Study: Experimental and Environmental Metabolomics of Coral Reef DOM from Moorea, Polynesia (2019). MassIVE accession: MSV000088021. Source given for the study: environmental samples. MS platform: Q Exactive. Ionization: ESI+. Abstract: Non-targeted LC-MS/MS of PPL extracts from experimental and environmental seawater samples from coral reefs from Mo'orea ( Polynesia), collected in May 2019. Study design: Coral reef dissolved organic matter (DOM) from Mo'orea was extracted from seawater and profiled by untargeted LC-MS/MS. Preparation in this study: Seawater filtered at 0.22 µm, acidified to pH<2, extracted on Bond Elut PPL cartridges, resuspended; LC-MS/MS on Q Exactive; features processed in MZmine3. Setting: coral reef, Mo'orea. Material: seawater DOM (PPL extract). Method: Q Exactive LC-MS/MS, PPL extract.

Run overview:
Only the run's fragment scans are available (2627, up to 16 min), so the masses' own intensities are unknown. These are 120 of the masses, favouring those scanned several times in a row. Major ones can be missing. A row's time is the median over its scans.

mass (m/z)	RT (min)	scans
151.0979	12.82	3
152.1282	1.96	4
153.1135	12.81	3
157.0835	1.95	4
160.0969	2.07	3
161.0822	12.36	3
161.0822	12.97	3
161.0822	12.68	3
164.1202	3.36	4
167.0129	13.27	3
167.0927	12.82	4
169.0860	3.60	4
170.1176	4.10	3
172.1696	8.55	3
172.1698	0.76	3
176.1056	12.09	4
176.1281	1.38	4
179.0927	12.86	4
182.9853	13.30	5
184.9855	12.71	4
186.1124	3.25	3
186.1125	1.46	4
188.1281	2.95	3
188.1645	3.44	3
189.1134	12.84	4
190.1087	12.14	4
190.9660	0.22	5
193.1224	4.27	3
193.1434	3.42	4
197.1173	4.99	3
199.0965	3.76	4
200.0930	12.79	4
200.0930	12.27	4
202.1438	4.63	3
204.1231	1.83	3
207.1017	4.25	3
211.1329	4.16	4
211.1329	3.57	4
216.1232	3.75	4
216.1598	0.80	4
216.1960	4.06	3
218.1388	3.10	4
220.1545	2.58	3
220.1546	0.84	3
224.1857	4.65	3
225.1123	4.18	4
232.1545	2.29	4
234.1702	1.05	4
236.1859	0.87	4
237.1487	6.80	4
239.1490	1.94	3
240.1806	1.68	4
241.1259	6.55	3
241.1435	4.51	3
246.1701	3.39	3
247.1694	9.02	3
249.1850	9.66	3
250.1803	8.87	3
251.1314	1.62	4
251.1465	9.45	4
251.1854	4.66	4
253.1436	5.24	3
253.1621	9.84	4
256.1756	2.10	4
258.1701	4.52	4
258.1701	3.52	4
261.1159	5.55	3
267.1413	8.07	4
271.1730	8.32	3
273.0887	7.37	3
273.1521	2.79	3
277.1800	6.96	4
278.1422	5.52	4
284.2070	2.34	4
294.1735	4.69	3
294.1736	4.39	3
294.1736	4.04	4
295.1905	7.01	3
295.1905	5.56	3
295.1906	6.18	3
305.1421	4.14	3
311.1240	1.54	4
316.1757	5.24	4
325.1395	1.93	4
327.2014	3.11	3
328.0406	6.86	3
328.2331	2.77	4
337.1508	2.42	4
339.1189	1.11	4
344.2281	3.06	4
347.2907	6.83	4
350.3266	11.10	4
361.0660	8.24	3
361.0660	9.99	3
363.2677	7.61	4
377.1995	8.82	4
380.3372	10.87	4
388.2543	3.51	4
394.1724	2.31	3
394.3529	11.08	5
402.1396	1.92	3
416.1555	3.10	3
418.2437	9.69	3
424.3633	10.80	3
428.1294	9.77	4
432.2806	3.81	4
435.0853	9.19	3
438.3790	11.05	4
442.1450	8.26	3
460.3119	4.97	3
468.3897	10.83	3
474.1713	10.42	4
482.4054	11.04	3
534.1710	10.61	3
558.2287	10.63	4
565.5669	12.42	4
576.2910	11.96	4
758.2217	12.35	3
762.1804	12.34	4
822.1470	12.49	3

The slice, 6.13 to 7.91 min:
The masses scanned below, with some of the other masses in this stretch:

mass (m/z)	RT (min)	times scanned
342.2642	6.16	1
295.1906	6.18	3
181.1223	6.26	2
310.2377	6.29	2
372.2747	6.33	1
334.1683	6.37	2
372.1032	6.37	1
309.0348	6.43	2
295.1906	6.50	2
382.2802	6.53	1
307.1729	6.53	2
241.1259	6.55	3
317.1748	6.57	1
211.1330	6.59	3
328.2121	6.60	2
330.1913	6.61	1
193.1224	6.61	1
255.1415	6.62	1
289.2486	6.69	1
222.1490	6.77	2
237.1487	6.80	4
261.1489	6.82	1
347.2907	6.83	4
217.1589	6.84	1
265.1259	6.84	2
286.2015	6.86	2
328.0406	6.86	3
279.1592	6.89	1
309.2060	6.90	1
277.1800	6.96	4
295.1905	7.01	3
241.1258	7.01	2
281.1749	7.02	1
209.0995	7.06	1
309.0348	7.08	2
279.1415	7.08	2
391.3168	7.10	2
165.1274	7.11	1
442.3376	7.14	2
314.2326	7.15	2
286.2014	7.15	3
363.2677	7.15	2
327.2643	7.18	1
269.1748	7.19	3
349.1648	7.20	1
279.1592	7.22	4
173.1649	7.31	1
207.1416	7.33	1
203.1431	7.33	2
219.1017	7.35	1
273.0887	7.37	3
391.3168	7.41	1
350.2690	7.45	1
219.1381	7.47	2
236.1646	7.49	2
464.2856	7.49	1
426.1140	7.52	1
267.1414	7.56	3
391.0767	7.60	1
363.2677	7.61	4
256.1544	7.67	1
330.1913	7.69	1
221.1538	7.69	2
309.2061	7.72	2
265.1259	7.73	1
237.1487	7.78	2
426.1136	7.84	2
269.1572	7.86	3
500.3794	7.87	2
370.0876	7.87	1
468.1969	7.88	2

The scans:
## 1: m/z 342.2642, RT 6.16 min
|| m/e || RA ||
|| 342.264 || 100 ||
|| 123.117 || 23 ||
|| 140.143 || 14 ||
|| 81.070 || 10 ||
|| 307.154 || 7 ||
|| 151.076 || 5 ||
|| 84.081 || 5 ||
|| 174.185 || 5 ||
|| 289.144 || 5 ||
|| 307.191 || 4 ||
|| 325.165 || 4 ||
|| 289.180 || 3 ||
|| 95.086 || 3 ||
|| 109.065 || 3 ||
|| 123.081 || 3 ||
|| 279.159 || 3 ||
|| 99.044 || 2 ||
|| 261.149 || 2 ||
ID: Ion formula C19H36NO4+; adduct and structure open. (p = 0.96).
Fragment ions: 81.070: C6H9+ | 84.081: C5H10N+ | 95.086: C7H11+ | 99.044: C5H7O2+ | 109.065: C7H9O+ | 123.117: C9H15+ | 140.143: C9H18N+ | 151.076: C9H11O2+ | 174.185: C10H24NO+ | 342.264: C19H36NO4+ precursor

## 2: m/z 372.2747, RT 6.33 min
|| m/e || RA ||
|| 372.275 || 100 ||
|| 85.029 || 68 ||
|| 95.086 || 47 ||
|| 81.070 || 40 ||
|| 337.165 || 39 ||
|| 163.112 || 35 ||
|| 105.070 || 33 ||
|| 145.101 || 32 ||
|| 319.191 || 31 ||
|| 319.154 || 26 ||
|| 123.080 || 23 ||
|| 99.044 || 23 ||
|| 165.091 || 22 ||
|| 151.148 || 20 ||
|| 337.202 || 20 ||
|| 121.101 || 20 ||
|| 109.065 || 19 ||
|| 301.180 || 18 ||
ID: Tentative composition C20H38NO5+. (p = 0.57).
Fragment ions: 81.070: C6H9+ | 85.029: C4H5O2+ | 95.086: C7H11+ | 99.044: C5H7O2+ | 105.070: C8H9+ | 109.065: C7H9O+ | 145.101: C11H13+ | 151.148: C11H19+ | 163.112: C11H15O+ | 165.091: C10H13O2+ | 372.275: C20H38NO5+ precursor

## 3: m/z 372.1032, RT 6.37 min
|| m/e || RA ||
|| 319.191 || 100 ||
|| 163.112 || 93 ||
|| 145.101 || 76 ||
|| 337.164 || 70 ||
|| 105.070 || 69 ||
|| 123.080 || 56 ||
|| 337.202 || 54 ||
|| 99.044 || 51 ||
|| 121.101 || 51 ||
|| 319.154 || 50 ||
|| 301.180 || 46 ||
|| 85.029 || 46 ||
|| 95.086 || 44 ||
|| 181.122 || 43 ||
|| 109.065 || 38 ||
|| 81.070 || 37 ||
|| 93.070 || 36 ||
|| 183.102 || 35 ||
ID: By mass alone: 163.112 C11H15O+, 145.101 C11H13+, 109.065 C7H9O+, 105.070 C8H9+, 99.044 C5H7O2+, 95.086 C7H11+, 93.070 C7H9+, 85.029 C4H5O2+, 81.070 C6H9+. Formula: undetermined. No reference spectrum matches.

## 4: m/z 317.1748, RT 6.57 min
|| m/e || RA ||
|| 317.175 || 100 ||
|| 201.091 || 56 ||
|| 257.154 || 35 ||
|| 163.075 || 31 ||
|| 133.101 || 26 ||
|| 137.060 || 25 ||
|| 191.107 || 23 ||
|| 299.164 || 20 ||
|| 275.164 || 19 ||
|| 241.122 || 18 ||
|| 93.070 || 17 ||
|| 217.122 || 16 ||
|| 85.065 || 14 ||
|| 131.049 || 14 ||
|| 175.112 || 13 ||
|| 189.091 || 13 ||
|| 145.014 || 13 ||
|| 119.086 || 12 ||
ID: Likely formula C19H24O4 ([M+H]+, ion C19H25O4+). (p = 0.83).
Fragment ions: 85.065: C5H9O+ | 93.070: C7H9+ | 119.086: C9H11+ | 131.049: C9H7O+ | 133.101: C10H13+ | 137.060: C8H9O2+ | 163.075: C10H11O2+ | 175.112: C12H15O+ | 189.091: C12H13O2+ | 191.107: C12H15O2+ | 201.091: C13H13O2+ | 217.122: C14H17O2+ | 241.122: C16H17O2+ (C3H8O2 lost) | 257.154: C17H21O2+ (C2H4O2 lost) | 275.164: C17H23O3+ (C2H2O lost) | 299.164: C19H23O3+ (H2O lost) | 317.175: C19H25O4+ precursor

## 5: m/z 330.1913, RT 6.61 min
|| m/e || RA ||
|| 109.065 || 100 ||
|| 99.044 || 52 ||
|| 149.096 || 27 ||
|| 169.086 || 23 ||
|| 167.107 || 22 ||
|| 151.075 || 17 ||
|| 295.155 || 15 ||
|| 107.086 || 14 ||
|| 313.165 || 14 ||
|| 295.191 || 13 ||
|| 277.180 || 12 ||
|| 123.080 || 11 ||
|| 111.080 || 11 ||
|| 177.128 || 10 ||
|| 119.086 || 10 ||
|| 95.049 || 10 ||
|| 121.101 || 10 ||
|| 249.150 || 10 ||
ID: Likely formula C16H24O6 ([M+NH4]+, ion C16H28NO6+). (p = 0.98).
Fragment ions: 95.049: C6H7O+ | 99.044: C5H7O2+ | 107.086: C8H11+ | 109.065: C7H9O+ | 111.080: C7H11O+ | 119.086: C9H11+ | 149.096: C10H13O+ | 151.075: C9H11O2+ | 167.107: C10H15O2+ | 169.086: C9H13O3+ | 177.128: C12H17O+ | 249.150: C15H21O3+ | 295.155: C16H23O5+ (H2O + NH3 lost) | 313.165: C16H25O6+ (NH3 lost)

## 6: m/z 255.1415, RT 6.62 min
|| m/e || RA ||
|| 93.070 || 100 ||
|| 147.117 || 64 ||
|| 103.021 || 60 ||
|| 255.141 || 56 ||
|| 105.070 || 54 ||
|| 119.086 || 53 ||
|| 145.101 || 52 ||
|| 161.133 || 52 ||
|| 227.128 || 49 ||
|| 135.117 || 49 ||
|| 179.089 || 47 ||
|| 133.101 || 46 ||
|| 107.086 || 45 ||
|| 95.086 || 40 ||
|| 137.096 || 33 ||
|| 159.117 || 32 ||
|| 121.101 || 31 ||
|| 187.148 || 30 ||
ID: Ion formula C14H23O2S+; adduct and structure open. (p = 0.99).
Fragment ions: 93.070: C7H9+ | 95.086: C7H11+ | 103.021: C4H7OS+ | 105.070: C8H9+ | 107.086: C8H11+ | 119.086: C9H11+ | 133.101: C10H13+ | 135.117: C10H15+ | 137.096: C9H13O+ | 145.101: C11H13+ | 147.117: C11H15+ | 159.117: C12H15+ | 161.133: C12H17+ (C2H6O2S lost) | 179.089: C11H15S+ (C3H8O2 lost) | 187.148: C14H19+ | 255.141: C14H23O2S+ precursor

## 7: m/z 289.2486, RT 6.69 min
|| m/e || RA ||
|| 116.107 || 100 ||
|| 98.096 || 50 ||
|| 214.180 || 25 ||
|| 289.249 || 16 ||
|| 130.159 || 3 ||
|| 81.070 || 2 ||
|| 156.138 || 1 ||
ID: Likely formula C15H32N2O3 ([M+H]+, ion C15H33N2O3+). (p = 0.87).
Fragment ions: 98.096: C6H12N+ | 116.107: C6H14NO+ | 214.180: C12H24NO2+ (C3H9NO lost) | 289.249: C15H33N2O3+ precursor

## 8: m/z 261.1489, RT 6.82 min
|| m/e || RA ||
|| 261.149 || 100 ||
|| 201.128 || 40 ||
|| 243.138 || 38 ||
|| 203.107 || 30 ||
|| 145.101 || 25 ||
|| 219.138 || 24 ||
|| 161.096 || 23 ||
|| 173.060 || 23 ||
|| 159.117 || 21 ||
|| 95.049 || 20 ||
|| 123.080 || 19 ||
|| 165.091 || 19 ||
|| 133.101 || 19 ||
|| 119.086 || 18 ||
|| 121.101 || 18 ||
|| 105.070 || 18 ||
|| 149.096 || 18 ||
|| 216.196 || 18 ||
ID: Ion formula C16H21O3+; adduct and structure open. (p = 1.00).
Fragment ions: 95.049: C6H7O+ | 105.070: C8H9+ | 119.086: C9H11+ | 133.101: C10H13+ | 145.101: C11H13+ | 149.096: C10H13O+ | 159.117: C12H15+ | 161.096: C11H13O+ | 165.091: C10H13O2+ (C6H8O lost) | 173.060: C11H9O2+ (C5H12O lost) | 201.128: C14H17O+ (C2H4O2 lost) | 203.107: C13H15O2+ (C3H6O lost) | 219.138: C14H19O2+ (C2H2O lost) | 243.138: C16H19O2+ (H2O lost) | 261.149: C16H21O3+ precursor

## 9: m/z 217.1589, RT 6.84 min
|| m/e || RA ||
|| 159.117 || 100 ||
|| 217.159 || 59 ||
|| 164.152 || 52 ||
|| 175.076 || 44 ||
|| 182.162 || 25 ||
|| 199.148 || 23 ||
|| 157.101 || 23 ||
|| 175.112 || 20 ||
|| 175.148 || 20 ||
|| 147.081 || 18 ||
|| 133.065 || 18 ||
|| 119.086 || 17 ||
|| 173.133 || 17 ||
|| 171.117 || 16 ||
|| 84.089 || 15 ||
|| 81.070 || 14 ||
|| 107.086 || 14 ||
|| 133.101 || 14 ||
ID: Ion formula C15H21O+; adduct and structure open. (p = 1.00).
Fragment ions: 81.070: C6H9+ | 107.086: C8H11+ | 119.086: C9H11+ (C6H10O lost) | 133.065: C9H9O+ (C6H12 lost) | 133.101: C10H13+ (C5H8O lost) | 147.081: C10H11O+ (C5H10 lost) | 157.101: C12H13+ (C3H8O lost) | 159.117: C12H15+ (C3H6O lost) | 171.117: C13H15+ (C2H6O lost) | 173.133: C13H17+ (C2H4O lost) | 175.112: C12H15O+ (C3H6 lost) | 175.148: C13H19+ (C2H2O lost) | 199.148: C15H19+ (H2O lost) | 217.159: C15H21O+ precursor

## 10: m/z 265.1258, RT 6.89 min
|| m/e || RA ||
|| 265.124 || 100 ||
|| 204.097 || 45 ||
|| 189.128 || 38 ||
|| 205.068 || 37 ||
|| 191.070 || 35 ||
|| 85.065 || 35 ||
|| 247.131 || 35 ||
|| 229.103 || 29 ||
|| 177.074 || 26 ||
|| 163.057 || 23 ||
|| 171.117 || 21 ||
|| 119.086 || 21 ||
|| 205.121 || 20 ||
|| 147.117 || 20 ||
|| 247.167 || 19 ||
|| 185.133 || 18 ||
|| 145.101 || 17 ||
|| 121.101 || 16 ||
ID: By mass alone: 171.117 C13H15+, 147.117 C11H15+, 145.101 C11H13+, 119.086 C9H11+, 85.065 C5H9O+. Candidate ion formulas, none certain: C15H21O2S+ 0.19. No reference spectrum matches.

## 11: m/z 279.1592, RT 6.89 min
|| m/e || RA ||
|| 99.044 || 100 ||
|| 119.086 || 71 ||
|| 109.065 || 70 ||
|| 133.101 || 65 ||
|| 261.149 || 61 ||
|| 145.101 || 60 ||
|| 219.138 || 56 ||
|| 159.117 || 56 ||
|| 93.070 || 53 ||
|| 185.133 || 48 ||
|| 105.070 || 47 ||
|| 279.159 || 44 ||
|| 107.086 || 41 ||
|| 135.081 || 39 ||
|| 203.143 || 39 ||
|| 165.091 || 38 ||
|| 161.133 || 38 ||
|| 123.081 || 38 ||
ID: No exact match. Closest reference: Rupestonic acid, C=C(C(=O)O)C1CCC(C)C2CC(=O)C(C)=C2C1 ([M+H]+ 249.1485), shifted by +30.0106 (+CH2O). That gives C16H22O4 ([M+H]+). Treat the relationship as a lead only.
Fragment ions: 93.070: C7H9+ | 99.044: C5H7O2+ | 105.070: C8H9+ | 107.086: C8H11+ | 109.065: C7H9O+ | 119.086: C9H11+ | 133.101: C10H13+ | 135.081: C9H11O+ | 145.101: C11H13+ | 159.117: C12H15+ | 161.133: C12H17+ | 165.091: C10H13O2+ | 185.133: C14H17+ (C2H6O4 lost) | 203.143: C14H19O+ (C2H4O3 lost) | 219.138: C14H19O2+ (C2H4O2 lost) | 261.149: C16H21O3+ (H2O lost) | 279.159: C16H23O4+ precursor

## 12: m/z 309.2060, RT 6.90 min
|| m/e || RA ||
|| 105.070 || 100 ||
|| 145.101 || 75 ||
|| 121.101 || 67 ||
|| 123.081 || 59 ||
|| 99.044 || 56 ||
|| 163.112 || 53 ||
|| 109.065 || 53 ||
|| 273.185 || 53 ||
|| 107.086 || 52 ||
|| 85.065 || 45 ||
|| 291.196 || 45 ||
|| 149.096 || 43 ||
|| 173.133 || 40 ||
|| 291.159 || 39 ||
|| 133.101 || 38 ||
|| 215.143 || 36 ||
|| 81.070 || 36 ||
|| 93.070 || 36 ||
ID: Ion formula C18H29O4+; adduct and structure open. (p = 1.00).
Fragment ions: 81.070: C6H9+ | 85.065: C5H9O+ | 93.070: C7H9+ | 99.044: C5H7O2+ | 105.070: C8H9+ | 107.086: C8H11+ | 109.065: C7H9O+ | 133.101: C10H13+ | 145.101: C11H13+ | 149.096: C10H13O+ | 163.112: C11H15O+ | 173.133: C13H17+ | 215.143: C15H19O+ | 273.185: C18H25O2+ (2 H2O lost) | 291.196: C18H27O3+ (H2O lost)

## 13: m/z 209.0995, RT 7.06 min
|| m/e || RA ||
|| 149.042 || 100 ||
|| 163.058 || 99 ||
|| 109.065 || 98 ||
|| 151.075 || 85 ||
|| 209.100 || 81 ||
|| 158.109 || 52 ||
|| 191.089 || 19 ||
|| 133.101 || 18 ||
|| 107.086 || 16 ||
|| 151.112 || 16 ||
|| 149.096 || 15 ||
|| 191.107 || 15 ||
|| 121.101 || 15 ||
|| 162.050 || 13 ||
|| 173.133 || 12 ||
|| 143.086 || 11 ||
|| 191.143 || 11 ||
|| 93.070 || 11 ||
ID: Ion formula C12H17OS+; adduct and structure open. (p = 1.00).
Fragment ions: 93.070: C7H9+ | 107.086: C8H11+ | 109.065: C7H9O+ | 133.101: C10H13+ (C2H4OS lost) | 143.086: C11H11+ | 149.042: C9H9S+ (C3H8O lost) | 149.096: C10H13O+ (C2H4S lost) | 151.112: C10H15O+ (C2H2S lost) | 158.109: C12H14+• | 162.050: C10H10S+• | 163.058: C10H11S+ (C2H6O lost) | 191.089: C12H15S+ (H2O lost) | 209.100: C12H17OS+ precursor

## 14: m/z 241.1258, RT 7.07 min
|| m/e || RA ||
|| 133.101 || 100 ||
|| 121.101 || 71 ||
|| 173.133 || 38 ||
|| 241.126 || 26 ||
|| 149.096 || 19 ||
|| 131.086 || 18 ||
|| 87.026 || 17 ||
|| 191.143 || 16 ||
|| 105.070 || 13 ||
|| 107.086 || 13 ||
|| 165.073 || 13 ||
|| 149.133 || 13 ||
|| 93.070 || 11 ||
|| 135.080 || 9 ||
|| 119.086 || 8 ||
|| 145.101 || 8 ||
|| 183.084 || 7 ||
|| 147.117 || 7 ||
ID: Ion formula C13H21O2S+; adduct and structure open. (p = 0.98).
Fragment ions: 87.026: C4H7S+ | 93.070: C7H9+ | 105.070: C8H9+ | 107.086: C8H11+ | 119.086: C9H11+ | 131.086: C10H11+ | 133.101: C10H13+ | 135.080: C9H11O+ | 145.101: C11H13+ | 147.117: C11H15+ (C2H6O2S lost) | 149.096: C10H13O+ (C3H8OS lost) | 149.133: C11H17+ (C2H4O2S lost) | 165.073: C10H13S+ (C3H8O2 lost) | 173.133: C13H17+ | 183.084: C10H15OS+ (C3H6O lost) | 191.143: C13H19O+ (H2OS lost) | 241.126: C13H21O2S+ precursor

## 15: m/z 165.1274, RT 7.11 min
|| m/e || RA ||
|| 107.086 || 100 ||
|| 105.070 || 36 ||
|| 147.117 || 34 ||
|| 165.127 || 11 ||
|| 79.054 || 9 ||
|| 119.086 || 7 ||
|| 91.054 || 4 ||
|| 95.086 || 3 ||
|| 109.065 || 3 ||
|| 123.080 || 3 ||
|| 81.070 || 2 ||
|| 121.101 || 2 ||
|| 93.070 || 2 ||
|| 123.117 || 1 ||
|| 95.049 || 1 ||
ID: Ion formula C11H17O+; adduct and structure open. (p = 1.00). Class: Organooxygen compounds.
Fragment ions: 79.054: C6H7+ (C5H10O lost) | 91.054: C7H7+ (C4H10O lost) | 105.070: C8H9+ (C3H8O lost) | 107.086: C8H11+ (C3H6O lost) | 119.086: C9H11+ (C2H6O lost) | 147.117: C11H15+ (H2O lost) | 165.127: C11H17O+ precursor

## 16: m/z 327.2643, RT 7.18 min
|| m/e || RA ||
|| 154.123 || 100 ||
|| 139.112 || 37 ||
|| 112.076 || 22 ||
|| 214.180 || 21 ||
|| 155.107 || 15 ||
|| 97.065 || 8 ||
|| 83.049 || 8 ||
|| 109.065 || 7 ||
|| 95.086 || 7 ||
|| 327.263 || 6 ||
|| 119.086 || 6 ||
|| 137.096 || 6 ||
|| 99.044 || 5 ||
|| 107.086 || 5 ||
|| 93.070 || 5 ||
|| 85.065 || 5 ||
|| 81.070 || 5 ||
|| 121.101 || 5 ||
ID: Ion formula C18H35N2O3+; adduct and structure open. (p = 0.97).
Fragment ions: 81.070: C6H9+ | 83.049: C5H7O+ | 85.065: C5H9O+ | 93.070: C7H9+ | 95.086: C7H11+ | 97.065: C6H9O+ | 99.044: C5H7O2+ | 107.086: C8H11+ | 109.065: C7H9O+ | 112.076: C6H10NO+ | 119.086: C9H11+ | 137.096: C9H13O+ | 139.112: C9H15O+ | 154.123: C9H16NO+ | 155.107: C9H15O2+ | 214.180: C12H24NO2+ | 327.263: C18H35N2O3+ precursor

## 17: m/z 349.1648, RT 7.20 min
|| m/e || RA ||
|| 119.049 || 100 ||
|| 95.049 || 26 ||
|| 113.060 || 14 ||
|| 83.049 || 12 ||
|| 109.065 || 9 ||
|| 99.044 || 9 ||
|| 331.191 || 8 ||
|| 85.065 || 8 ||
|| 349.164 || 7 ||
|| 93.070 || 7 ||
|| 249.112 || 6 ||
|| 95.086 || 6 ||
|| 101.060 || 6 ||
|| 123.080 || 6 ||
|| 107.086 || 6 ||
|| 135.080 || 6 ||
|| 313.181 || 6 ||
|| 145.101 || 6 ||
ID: Ion formula C19H25O6+; adduct and structure open. (p = 1.00).
Fragment ions: 83.049: C5H7O+ | 85.065: C5H9O+ | 93.070: C7H9+ | 95.049: C6H7O+ | 95.086: C7H11+ | 99.044: C5H7O2+ | 101.060: C5H9O2+ | 107.086: C8H11+ | 109.065: C7H9O+ | 113.060: C6H9O2+ | 119.049: C8H7O+ | 135.080: C9H11O+ | 145.101: C11H13+ | 249.112: C14H17O4+ | 349.164: C19H25O6+ precursor

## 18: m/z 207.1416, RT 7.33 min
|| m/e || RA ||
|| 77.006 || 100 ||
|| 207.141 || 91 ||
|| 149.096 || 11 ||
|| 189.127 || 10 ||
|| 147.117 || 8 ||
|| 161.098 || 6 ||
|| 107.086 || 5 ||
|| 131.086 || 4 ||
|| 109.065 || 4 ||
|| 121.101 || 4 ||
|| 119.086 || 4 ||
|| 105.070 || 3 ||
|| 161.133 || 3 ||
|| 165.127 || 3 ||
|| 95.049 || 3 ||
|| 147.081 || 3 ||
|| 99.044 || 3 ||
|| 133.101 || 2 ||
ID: Ion formula C10H23O2S+; adduct and structure open. This ion alone may not settle the call. (p = 0.92).
Fragment ions: 77.006: C2H5OS+ | 107.086: C8H11+ | 207.141: C10H23O2S+ precursor

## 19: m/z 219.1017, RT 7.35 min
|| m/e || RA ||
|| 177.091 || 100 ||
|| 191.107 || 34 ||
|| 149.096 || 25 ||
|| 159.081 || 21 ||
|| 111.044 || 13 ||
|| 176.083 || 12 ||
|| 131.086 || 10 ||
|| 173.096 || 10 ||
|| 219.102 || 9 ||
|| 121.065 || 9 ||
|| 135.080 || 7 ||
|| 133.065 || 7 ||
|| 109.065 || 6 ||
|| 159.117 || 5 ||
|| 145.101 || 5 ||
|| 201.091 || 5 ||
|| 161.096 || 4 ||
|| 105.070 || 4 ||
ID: Level 3: related to the [M+H-H2O]+ ion of 7,8-dihydroxy-3,5,7-trimethyl-8H-isochromen-6-one, CC1=CC2=C(C)C(=O)C(C)(O)C(O)C2=CO1, with +CH2 (+14.0157 Da). That gives C13H15O3+. The link is tentative.
Fragment ions: 105.070: C8H9+ | 109.065: C7H9O+ | 121.065: C8H9O+ (C5H6O2 lost) | 131.086: C10H11+ (C3H4O3 lost) | 133.065: C9H9O+ (C4H6O2 lost) | 135.080: C9H11O+ (C4H4O2 lost) | 145.101: C11H13+ (C2H2O3 lost) | 149.096: C10H13O+ (C3H2O2 lost) | 159.081: C11H11O+ (C2H4O2 lost) | 161.096: C11H13O+ (C2H2O2 lost) | 173.096: C12H13O+ (CH2O2 lost) | 176.083: C11H12O2+• | 177.091: C11H13O2+ (C2H2O lost) | 191.107: C12H15O2+ (CO lost) | 219.102: C13H15O3+ precursor

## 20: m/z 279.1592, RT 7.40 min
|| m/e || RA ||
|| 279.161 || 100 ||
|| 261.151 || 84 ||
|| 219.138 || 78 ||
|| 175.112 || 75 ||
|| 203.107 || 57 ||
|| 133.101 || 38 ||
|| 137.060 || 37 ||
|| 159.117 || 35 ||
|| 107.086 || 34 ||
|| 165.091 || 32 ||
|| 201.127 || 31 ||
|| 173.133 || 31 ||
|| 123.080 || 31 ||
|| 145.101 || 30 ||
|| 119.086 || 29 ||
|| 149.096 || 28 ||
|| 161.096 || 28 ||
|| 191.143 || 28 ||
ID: Mass differences fit C2H4O2 to 219.138, C6H10O4 to 133.101. By mass alone: 173.133 C13H17+, 165.091 C10H13O2+, 159.117 C12H15+, 149.096 C10H13O+, 145.101 C11H13+, 137.060 C8H9O2+, 133.101 C10H13+, 119.086 C9H11+, 107.086 C8H11+. Formula: undetermined. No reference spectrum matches.

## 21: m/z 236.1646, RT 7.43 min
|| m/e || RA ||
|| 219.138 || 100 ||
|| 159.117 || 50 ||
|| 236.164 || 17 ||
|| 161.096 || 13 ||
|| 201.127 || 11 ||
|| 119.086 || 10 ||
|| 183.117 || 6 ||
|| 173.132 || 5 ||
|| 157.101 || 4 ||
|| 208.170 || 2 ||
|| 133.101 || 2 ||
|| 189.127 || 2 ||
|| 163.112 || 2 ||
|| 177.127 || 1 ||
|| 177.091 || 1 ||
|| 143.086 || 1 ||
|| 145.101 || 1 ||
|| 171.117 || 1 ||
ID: Ion formula C14H22NO2+; adduct and structure open. (p = 1.00).
Fragment ions: 119.086: C9H11+ | 159.117: C12H15+ (C2H7NO2 lost) | 161.096: C11H13O+ (C3H9NO lost) | 173.132: C13H17+ (CH5NO2 lost) | 183.117: C14H15+ (2 H2O + NH3 lost) | 201.127: C14H17O+ (H2O + NH3 lost) | 219.138: C14H19O2+ (NH3 lost) | 236.164: C14H22NO2+ precursor

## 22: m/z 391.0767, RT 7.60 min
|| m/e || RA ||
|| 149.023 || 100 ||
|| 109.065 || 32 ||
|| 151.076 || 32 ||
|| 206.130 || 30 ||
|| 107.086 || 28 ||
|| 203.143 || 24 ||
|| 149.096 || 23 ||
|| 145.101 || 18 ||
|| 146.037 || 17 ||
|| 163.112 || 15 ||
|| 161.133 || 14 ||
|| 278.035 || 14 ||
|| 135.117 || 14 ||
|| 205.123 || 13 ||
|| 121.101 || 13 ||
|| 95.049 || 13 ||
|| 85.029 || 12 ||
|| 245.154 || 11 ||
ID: By mass alone: 163.112 C11H15O+, 161.133 C12H17+, 151.076 C9H11O2+, 149.096 C10H13O+, 145.101 C11H13+, 135.117 C10H15+, 109.065 C7H9O+, 107.086 C8H11+, 95.049 C6H7O+, 85.029 C4H5O2+. Candidate ion formulas, none certain: C20H20ClO4S+ 0.26; C14H21ClNaO9+ 0.15. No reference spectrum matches.

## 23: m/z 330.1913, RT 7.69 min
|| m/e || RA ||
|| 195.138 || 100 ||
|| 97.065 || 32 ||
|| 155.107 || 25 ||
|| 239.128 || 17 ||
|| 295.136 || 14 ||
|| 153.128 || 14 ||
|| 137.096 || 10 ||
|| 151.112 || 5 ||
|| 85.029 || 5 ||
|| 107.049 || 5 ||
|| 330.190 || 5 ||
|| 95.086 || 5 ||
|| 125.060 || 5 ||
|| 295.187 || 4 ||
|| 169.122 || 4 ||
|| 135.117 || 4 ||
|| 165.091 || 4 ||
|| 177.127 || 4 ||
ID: Likely formula C16H24O6 ([M+NH4]+, ion C16H28NO6+). (p = 0.86).
Fragment ions: 85.029: C4H5O2+ | 95.086: C7H11+ | 97.065: C6H9O+ | 107.049: C7H7O+ | 125.060: C7H9O2+ | 135.117: C10H15+ | 137.096: C9H13O+ | 151.112: C10H15O+ | 153.128: C10H17O+ | 155.107: C9H15O2+ | 165.091: C10H13O2+ | 169.122: C10H17O2+ | 177.127: C12H17O+ | 195.138: C12H19O2+ | 239.128: C13H19O4+ (C3H9NO2 lost) | 330.190: C16H28NO6+ precursor

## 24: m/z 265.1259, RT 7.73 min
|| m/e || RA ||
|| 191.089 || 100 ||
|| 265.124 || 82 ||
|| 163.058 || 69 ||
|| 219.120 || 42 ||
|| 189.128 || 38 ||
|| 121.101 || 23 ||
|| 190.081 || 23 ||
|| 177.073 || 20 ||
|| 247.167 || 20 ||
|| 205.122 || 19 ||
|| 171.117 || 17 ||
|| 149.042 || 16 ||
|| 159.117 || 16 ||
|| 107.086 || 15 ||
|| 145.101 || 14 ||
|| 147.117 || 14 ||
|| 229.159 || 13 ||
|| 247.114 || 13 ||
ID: Mass differences fit CH2O2 to 219.120. Candidate ion formulas, none certain: C15H21O2S+ 0.89. Assuming C15H21O2S+: peaks explained: 219.120 C14H19S+, 205.122 C13H17O2+, 191.089 C12H15S+, 189.128 C13H17O+, 177.073 C11H13S+, 171.117 C13H15+, 163.058 C10H11S+, 159.117 C12H15+, 149.042 C9H9S+, 147.117 C11H15+, 145.101 C11H13+, 107.086 C8H11+. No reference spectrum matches. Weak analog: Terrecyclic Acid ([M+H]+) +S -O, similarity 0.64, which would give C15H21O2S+.

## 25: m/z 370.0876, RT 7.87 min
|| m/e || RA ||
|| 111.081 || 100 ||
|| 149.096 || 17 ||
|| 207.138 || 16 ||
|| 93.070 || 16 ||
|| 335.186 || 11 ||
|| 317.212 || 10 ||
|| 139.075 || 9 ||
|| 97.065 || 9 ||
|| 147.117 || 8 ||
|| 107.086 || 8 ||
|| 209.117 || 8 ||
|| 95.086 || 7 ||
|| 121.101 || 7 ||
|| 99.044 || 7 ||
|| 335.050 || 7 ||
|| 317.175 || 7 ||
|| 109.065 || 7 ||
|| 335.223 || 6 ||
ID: By mass alone: 149.096 C10H13O+, 147.117 C11H15+, 139.075 C8H11O2+, 111.081 C7H11O+, 109.065 C7H9O+, 107.086 C8H11+, 99.044 C5H7O2+, 97.065 C6H9O+, 95.086 C7H11+, 93.070 C7H9+. Candidate ion formulas, none certain: C17H21ClNO4S+ 0.15. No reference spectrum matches.

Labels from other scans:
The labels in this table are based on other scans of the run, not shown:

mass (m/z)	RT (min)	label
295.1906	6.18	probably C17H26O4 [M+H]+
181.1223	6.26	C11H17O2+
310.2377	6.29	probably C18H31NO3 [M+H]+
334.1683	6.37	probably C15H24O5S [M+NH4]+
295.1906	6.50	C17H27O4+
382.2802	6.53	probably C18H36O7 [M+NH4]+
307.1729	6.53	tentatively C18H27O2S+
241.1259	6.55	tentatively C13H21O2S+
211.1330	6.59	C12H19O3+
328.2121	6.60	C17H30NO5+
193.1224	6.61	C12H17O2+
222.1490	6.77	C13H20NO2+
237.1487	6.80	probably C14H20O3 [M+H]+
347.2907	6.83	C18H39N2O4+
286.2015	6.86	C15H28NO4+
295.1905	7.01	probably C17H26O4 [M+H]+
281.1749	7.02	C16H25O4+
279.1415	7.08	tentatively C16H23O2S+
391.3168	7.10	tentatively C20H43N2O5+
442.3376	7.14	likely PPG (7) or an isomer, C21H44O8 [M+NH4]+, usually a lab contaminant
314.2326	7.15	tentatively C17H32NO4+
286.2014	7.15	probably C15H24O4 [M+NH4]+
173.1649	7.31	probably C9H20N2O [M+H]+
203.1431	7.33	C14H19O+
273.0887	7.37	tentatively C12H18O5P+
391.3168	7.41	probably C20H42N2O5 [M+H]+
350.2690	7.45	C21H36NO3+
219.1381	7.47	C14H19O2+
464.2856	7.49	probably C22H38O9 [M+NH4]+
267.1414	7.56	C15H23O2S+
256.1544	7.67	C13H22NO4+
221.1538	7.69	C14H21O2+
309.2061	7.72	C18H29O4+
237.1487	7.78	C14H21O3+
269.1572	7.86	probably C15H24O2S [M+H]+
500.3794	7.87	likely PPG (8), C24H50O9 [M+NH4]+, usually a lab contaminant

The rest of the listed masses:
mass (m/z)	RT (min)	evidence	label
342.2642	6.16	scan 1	C19H36NO4+
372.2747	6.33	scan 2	tentatively C20H38NO5+
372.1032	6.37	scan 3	not assigned
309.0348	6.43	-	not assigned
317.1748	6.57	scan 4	probably C19H24O4 [M+H]+
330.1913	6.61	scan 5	probably C16H24O6 [M+NH4]+
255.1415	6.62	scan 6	C14H23O2S+
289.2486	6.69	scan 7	probably C15H32N2O3 [M+H]+
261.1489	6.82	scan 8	C16H21O3+
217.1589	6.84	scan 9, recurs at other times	C15H21O+ (perhaps background, or a peak's tail)
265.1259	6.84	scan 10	not assigned
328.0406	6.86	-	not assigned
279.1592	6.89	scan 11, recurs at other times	probably C16H22O4 [M+H]+ (perhaps background, or a peak's tail)
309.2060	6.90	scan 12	C18H29O4+
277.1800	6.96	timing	probably [M+H-H2O]+ of the molecule that gives 295.1905 (C17H26O4)
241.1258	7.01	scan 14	C13H21O2S+
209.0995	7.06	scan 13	C12H17OS+
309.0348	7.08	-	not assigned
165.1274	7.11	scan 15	C11H17O+
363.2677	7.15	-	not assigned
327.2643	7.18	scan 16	C18H35N2O3+
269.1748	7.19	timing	probably [M+H]+ of the molecule that gives 286.2014 (C15H24O4)
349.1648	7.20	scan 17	C19H25O6+
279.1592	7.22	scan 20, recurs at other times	not assigned (perhaps background, or a peak's tail)
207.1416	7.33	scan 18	probably C10H23O2S+
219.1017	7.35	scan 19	C13H15O3+
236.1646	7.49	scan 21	C14H22NO2+
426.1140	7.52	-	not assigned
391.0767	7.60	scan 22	not assigned
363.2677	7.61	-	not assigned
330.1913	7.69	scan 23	probably C16H24O6 [M+NH4]+
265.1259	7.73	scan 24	not assigned
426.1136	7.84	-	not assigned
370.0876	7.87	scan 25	not assigned
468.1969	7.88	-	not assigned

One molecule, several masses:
- At 7.01 min, 2 masses probably come from one molecule, C17H26O4: 295.1905 [M+H]+ and 277.1800 [M+H-H2O]+.
- At 7.15 min, 2 masses probably come from one molecule, C15H24O4: 286.2014 [M+NH4]+ and 269.1748 [M+H]+.